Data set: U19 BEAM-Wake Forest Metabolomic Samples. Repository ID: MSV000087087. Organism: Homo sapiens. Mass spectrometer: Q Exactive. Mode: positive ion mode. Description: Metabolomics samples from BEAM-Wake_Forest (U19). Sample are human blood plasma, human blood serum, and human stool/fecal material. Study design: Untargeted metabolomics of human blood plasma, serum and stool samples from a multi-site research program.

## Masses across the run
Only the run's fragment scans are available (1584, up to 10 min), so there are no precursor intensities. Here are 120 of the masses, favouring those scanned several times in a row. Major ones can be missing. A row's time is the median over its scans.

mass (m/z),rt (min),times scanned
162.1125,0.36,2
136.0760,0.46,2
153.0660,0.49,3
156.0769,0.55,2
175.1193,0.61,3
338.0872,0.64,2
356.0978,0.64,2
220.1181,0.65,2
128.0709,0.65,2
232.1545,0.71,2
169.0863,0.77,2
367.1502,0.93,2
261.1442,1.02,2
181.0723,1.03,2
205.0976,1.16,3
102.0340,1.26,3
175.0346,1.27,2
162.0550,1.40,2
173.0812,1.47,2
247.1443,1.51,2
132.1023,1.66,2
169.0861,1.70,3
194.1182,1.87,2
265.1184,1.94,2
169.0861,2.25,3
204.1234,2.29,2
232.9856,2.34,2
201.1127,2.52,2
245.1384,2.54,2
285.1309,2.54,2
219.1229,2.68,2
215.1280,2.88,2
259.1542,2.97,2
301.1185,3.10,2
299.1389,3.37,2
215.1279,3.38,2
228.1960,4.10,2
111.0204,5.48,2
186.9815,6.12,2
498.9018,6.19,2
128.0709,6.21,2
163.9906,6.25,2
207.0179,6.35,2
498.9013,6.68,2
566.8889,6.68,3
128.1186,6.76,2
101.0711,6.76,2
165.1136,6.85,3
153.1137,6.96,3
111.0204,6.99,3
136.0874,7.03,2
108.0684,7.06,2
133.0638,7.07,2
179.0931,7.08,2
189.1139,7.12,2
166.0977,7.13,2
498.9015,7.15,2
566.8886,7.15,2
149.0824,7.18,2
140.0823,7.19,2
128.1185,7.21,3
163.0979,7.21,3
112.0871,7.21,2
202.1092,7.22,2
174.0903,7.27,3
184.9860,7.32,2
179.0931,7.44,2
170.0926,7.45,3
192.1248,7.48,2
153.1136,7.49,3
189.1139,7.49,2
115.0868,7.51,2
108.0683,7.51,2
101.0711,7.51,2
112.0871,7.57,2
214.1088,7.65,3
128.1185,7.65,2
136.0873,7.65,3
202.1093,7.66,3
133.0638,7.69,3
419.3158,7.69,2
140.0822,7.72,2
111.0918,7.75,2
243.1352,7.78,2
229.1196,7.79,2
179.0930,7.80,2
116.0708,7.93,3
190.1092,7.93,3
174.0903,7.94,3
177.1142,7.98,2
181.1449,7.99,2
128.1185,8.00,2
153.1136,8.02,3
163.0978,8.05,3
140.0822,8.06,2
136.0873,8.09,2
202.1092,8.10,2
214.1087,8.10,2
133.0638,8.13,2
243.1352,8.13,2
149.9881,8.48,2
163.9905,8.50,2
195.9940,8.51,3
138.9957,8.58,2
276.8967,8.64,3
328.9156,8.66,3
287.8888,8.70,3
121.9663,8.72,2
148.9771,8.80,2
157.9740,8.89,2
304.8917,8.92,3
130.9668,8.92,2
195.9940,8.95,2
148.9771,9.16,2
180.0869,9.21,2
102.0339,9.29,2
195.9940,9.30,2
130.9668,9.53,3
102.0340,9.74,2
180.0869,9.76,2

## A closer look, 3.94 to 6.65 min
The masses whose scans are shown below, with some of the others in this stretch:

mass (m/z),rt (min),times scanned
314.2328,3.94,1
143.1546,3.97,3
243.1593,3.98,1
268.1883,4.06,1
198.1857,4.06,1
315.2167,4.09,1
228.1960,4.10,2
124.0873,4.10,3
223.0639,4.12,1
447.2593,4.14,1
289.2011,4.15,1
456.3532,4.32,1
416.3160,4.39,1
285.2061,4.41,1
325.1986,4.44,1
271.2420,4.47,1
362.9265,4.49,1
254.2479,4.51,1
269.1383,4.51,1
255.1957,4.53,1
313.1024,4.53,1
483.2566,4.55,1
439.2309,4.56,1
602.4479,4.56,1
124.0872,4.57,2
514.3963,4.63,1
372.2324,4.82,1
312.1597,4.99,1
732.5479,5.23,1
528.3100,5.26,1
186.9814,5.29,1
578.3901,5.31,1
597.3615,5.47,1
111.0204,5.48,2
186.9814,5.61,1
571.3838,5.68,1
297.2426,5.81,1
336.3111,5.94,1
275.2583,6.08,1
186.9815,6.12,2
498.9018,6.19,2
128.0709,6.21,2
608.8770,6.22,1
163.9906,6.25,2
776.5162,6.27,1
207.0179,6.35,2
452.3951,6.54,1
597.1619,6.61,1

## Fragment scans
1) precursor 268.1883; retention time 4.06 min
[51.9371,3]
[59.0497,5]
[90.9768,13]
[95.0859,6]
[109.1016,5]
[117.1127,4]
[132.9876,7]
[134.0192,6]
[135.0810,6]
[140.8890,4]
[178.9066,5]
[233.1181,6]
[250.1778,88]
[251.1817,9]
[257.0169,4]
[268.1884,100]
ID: Neutral losses: H2O to 250.1778. By mass alone: 59.0497 C3H7O+. No confident formula. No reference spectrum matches.

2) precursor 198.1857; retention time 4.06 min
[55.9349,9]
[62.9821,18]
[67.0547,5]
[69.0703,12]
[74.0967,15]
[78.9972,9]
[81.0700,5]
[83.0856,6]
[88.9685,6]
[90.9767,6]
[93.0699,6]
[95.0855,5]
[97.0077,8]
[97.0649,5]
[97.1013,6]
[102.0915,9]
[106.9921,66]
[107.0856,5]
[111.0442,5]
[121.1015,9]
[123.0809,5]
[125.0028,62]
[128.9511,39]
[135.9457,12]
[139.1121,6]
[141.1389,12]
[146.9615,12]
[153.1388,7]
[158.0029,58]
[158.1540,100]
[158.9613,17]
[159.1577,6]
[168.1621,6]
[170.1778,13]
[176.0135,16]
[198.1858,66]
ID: Tentative composition C12H24NO+. This spectrum alone may not be enough to confirm it. Some main peaks are unassigned, so the spectrum may be mixed.

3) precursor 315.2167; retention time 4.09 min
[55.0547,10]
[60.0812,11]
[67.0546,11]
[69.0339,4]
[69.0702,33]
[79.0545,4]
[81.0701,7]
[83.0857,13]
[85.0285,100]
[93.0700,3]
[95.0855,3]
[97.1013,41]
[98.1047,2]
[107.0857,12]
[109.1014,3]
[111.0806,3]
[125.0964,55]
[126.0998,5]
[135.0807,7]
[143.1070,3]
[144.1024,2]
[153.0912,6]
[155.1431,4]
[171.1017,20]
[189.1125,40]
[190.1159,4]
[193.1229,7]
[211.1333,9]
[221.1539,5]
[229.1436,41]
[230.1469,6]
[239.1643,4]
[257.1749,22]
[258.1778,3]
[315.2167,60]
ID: Tentative composition C17H31O5+.
Peaks:
- 315.2167: C17H31O5+ precursor
- 257.1749: C14H25O4+
- 239.1643: C14H23O3+
- 229.1436: C12H21O4+
- 221.1539: C14H21O2+
- 211.1333: C12H19O3+
- 189.1125: C9H17O4+
- 171.1017: C9H15O3+
- 153.0912: C9H13O2+
- 135.0807: C9H11O+
- 125.0964: C8H13O+
- 107.0857: C8H11+
- 97.1013: C7H13+
- 85.0285: C4H5O2+
- 83.0857: C6H11+
- 81.0701: C6H9+
- 79.0545: C6H7+
- 69.0702: C5H9+
- 67.0546: C5H7+
- 55.0547: C4H7+

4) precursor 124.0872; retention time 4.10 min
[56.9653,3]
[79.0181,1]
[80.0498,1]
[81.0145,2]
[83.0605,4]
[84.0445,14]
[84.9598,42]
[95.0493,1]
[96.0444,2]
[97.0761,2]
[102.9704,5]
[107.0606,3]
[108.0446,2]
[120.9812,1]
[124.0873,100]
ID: Tentative composition C6H10N3+. Possibly formed in the source.

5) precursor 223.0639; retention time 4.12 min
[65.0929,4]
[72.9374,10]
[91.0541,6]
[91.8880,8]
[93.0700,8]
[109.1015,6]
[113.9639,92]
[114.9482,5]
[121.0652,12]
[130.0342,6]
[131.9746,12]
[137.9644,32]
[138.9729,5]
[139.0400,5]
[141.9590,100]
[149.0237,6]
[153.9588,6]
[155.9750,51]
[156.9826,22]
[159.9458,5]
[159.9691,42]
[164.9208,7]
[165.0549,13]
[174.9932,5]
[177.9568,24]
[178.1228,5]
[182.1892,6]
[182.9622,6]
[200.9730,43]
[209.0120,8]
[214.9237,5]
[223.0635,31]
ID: Reads as inorganic or metal-containing ion.

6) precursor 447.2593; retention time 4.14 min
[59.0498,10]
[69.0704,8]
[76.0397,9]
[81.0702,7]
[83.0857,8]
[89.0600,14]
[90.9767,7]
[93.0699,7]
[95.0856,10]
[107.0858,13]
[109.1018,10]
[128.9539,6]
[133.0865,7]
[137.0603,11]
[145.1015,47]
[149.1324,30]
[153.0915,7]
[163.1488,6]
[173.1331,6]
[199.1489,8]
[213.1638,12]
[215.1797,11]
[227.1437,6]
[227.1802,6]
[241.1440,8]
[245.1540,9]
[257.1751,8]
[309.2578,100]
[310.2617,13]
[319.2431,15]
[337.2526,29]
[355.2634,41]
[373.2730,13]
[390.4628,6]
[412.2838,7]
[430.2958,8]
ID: Ion formula C22H39O9+; adduct and structure open. This scan alone may not settle the call. Some main peaks are unassigned, so the spectrum may be mixed.

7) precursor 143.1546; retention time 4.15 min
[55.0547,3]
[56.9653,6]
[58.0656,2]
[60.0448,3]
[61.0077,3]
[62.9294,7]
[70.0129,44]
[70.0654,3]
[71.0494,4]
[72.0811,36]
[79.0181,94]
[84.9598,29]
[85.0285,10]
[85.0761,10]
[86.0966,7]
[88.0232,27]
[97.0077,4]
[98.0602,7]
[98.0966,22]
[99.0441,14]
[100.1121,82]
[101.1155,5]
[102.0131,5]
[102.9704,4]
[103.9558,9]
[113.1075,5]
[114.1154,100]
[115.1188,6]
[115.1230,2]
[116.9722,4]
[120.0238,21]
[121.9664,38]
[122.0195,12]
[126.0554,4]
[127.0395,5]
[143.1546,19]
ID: Likely formula C8H18N2 ([M+H]+, ion C8H19N2+). Some main peaks are unassigned, so the spectrum may be mixed.

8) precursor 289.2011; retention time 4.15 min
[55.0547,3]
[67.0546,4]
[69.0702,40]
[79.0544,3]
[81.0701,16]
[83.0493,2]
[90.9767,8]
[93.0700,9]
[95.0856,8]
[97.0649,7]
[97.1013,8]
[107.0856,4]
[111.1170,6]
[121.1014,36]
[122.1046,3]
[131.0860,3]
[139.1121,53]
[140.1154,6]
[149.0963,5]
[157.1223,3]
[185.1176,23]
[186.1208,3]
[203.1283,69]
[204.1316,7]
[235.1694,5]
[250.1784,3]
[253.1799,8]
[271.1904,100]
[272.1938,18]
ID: Tentatively neopentyl glycol sebacate, CC(C)(CO)COC(=O)CCCCCCCCC(=O)O (C15H28O5, [M+H]+).
Chance of each structure for C15H28O5 [M+H]+:
- 51% neopentyl glycol sebacate, CC(C)(CO)COC(=O)CCCCCCCCC(=O)O
- 4% 10-(5-hydroxypentoxy)-10-oxodecanoic acid, O=C(O)CCCCCCCCC(=O)OCCCCCO
- 4% 10-(4-hydroxypentoxy)-10-oxodecanoic acid, CC(O)CCCOC(=O)CCCCCCCCC(=O)O
- 41% not listed
Peaks:
- 271.1904: C15H27O4+
- 253.1799: C15H25O3+
- 235.1694: C15H23O2+
- 203.1283: C10H19O4+
- 185.1176: C10H17O3+
- 149.0963: C10H13O+
- 139.1121: C9H15O+
- 121.1014: C9H13+
- 111.1170: C8H15+
- 107.0856: C8H11+
- 97.1013: C7H13+
- 97.0649: C6H9O+
- 95.0856: C7H11+
- 93.0700: C7H9+
- 81.0701: C6H9+
- 69.0702: C5H9+

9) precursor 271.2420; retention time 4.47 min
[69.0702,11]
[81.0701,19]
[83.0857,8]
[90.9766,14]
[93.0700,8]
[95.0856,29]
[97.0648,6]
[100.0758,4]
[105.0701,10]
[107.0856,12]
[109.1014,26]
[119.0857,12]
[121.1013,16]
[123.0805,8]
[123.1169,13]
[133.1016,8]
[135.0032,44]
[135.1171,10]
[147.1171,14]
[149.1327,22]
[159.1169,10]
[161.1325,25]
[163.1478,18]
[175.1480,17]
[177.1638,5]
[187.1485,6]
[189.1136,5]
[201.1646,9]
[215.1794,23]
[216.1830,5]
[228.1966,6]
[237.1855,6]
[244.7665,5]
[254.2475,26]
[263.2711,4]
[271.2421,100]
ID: Ion formula C20H31+; adduct and structure open.
Peaks:
- 271.2421: C20H31+ precursor
- 215.1794: C16H23+
- 201.1646: C15H21+
- 187.1485: C14H19+
- 177.1638: C13H21+
- 175.1480: C13H19+
- 163.1478: C12H19+
- 161.1325: C12H17+
- 159.1169: C12H15+
- 149.1327: C11H17+
- 147.1171: C11H15+
- 135.1171: C10H15+
- 133.1016: C10H13+
- 123.1169: C9H15+
- 121.1013: C9H13+
- 119.0857: C9H11+
- 109.1014: C8H13+
- 107.0856: C8H11+
- 105.0701: C8H9+
- 95.0856: C7H11+
- 93.0700: C7H9+
- 83.0857: C6H11+
- 81.0701: C6H9+
- 69.0702: C5H9+

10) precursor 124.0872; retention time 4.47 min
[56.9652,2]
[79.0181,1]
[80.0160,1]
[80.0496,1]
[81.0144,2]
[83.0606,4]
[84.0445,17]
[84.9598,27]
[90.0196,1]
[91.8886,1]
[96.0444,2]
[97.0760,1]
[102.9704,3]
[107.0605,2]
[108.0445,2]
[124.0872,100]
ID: Tentative composition C6H10N3+. This spectrum alone may not be enough to confirm it.

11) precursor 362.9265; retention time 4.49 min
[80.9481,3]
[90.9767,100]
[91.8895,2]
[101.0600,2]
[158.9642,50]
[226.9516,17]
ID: Reads as salt cluster ion.

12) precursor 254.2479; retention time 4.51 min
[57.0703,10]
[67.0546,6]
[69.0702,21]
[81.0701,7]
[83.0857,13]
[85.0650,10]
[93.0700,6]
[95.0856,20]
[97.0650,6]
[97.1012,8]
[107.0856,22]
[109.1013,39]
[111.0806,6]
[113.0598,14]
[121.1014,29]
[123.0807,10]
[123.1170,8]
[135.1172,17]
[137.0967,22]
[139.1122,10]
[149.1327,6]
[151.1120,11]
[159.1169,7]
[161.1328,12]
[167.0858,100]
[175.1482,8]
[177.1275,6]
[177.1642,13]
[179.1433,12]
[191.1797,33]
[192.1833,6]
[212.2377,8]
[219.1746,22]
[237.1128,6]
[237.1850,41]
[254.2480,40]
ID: Tentative composition C16H32NO+. This ion alone may not settle the call.
Peaks:
- 254.2480: C16H32NO+ precursor
- 212.2377: C14H30N+
- 191.1797: C14H23+
- 177.1642: C13H21+
- 139.1122: C9H15O+
- 137.0967: C9H13O+
- 135.1172: C10H15+
- 123.1170: C9H15+
- 123.0807: C8H11O+
- 121.1014: C9H13+
- 111.0806: C7H11O+
- 109.1013: C8H13+
- 107.0856: C8H11+
- 97.1012: C7H13+
- 97.0650: C6H9O+
- 95.0856: C7H11+
- 93.0700: C7H9+
- 85.0650: C5H9O+
- 83.0857: C6H11+
- 81.0701: C6H9+
- 69.0702: C5H9+
- 67.0546: C5H7+
- 57.0703: C4H9+

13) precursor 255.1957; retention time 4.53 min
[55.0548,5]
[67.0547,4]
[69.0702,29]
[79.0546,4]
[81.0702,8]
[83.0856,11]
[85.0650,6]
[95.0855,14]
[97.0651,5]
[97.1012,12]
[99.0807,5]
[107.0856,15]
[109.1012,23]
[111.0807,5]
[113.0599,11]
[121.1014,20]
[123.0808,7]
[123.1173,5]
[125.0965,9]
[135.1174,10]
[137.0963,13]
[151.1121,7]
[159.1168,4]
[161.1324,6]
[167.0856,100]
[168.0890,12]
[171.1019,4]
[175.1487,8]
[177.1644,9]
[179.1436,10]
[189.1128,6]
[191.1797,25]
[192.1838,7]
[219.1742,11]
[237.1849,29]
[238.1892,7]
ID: Likely formula C15H26O3 ([M+H]+, ion C15H27O3+).
Peaks:
- 237.1849: C15H25O2+
- 219.1742: C15H23O+
- 191.1797: C14H23+
- 179.1436: C12H19O+
- 177.1644: C13H21+
- 175.1487: C13H19+
- 171.1019: C9H15O3+
- 161.1324: C12H17+
- 151.1121: C10H15O+
- 137.0963: C9H13O+
- 135.1174: C10H15+
- 125.0965: C8H13O+
- 123.1173: C9H15+
- 123.0808: C8H11O+
- 121.1014: C9H13+
- 113.0599: C6H9O2+
- 111.0807: C7H11O+
- 109.1012: C8H13+
- 107.0856: C8H11+
- 99.0807: C6H11O+
- 97.1012: C7H13+
- 97.0651: C6H9O+
- 95.0855: C7H11+
- 85.0650: C5H9O+
- 83.0856: C6H11+
- 81.0702: C6H9+
- 79.0546: C6H7+
- 69.0702: C5H9+
- 67.0547: C5H7+
- 55.0548: C4H7+

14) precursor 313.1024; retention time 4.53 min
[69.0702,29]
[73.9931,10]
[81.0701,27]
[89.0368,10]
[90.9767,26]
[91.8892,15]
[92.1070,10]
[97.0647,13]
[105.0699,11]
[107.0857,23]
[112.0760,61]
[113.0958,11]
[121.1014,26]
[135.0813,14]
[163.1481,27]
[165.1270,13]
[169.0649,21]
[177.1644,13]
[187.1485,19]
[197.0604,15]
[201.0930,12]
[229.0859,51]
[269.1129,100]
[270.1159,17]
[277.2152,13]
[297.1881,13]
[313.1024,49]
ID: Neutral losses: CO2 to 269.1129. By mass alone: 121.1014 C9H13+, 113.0958 C7H13O+, 112.0760 C6H10NO+, 107.0857 C8H11+, 105.0699 C8H9+, 97.0647 C6H9O+, 81.0701 C6H9+, 69.0702 C5H9+. No confident formula. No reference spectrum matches.

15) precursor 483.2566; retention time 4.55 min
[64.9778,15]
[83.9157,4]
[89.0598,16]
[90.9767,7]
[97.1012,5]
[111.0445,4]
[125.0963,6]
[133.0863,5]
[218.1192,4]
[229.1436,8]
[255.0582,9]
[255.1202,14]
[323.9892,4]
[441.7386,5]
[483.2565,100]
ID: Likely formula C23H40O9 ([M+Na]+, ion C23H40NaO9+). This scan alone may not settle the call.
Peaks:
- 483.2565: C23H40NaO9+ precursor
- 255.1202: C11H20NaO5+
- 229.1436: C12H21O4+
- 133.0863: C6H13O3+
- 125.0963: C8H13O+
- 111.0445: C6H7O2+
- 97.1012: C7H13+
- 89.0598: C4H9O2+

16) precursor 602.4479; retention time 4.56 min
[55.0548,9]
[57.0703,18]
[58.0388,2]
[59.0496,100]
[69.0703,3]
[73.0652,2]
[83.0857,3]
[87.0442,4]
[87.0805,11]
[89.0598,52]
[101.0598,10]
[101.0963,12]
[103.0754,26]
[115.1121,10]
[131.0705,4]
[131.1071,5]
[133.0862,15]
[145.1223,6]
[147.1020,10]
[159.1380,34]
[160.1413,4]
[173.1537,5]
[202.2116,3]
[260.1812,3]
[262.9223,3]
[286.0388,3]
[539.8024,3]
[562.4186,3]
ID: [M+NH4]+ of C29H60O11; a weak lead is CCCCCOCCOCCOCCOCCOCCOCCOCCOCCOCCOCCOCCCC or something close to it. Likely class: Organooxygen compounds.
Peaks:
- 173.1537: C10H21O2+
- 159.1380: C9H19O2+
- 147.1020: C7H15O3+
- 145.1223: C8H17O2+
- 133.0862: C6H13O3+
- 131.1071: C7H15O2+
- 131.0705: C6H11O3+
- 115.1121: C7H15O+
- 103.0754: C5H11O2+
- 101.0963: C6H13O+
- 101.0598: C5H9O2+
- 89.0598: C4H9O2+
- 87.0805: C5H11O+
- 87.0442: C4H7O2+
- 59.0496: C3H7O+
- 57.0703: C4H9+
- 55.0548: C4H7+

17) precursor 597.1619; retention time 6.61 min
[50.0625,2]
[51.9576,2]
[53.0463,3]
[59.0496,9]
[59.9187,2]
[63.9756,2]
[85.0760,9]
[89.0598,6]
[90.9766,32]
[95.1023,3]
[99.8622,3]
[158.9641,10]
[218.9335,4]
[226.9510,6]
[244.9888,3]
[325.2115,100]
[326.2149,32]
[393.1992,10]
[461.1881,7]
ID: By mass alone: 89.0598 C4H9O2+, 85.0760 C4H9N2+, 59.0496 C3H7O+. No confident formula. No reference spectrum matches.

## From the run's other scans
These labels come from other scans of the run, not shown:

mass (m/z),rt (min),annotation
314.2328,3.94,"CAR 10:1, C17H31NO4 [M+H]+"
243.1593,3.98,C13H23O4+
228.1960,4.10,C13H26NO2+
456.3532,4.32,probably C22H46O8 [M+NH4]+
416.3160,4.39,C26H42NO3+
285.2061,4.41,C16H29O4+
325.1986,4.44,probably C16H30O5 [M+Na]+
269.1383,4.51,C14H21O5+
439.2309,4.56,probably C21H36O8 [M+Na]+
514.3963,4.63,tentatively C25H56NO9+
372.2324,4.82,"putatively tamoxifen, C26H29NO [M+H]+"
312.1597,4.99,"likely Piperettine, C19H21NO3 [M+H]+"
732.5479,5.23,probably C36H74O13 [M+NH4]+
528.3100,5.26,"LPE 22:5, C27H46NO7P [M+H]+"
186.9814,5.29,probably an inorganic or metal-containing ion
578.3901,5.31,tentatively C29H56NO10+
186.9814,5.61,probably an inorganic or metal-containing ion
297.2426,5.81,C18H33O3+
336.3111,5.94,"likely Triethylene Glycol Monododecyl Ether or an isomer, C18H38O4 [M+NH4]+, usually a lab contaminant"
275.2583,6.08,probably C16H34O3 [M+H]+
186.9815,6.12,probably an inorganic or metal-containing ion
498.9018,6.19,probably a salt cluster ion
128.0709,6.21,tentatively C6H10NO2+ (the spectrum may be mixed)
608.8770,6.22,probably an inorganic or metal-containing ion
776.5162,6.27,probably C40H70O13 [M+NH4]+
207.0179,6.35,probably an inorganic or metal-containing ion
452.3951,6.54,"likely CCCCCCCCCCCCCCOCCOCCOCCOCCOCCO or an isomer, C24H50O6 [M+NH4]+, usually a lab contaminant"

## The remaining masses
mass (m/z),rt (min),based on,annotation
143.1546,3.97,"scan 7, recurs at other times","probably C8H18N2 [M+H]+ (the spectrum may be mixed) (perhaps background, or a peak's tail)"
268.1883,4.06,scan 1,unknown
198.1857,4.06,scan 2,tentatively C12H24NO+ (the spectrum may be mixed)
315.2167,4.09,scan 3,tentatively C17H31O5+
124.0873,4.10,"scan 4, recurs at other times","tentatively C6H10N3+ (perhaps background, or a peak's tail)"
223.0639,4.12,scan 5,probably an inorganic or metal-containing ion
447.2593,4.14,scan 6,probably C22H39O9+ (the spectrum may be mixed)
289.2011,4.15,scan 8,"tentatively neopentyl glycol sebacate, C15H28O5 [M+H]+, usually a lab contaminant"
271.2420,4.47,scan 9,C20H31+
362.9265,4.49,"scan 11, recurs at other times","probably a salt cluster ion (perhaps background, or a peak's tail)"
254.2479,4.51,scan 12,tentatively C16H32NO+
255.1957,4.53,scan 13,probably C15H26O3 [M+H]+
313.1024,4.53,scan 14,unknown
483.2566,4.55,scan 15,probably C23H40O9 [M+Na]+
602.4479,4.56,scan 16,"tentatively CCCCCOCCOCCOCCOCCOCCOCCOCCOCCOCCOCCOCCCC or an isomer, C29H60O11 [M+NH4]+, usually a lab contaminant"
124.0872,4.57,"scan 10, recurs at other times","tentatively C6H10N3+ (perhaps background, or a peak's tail)"
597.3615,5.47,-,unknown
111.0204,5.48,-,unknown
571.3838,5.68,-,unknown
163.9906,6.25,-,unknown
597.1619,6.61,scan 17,unknown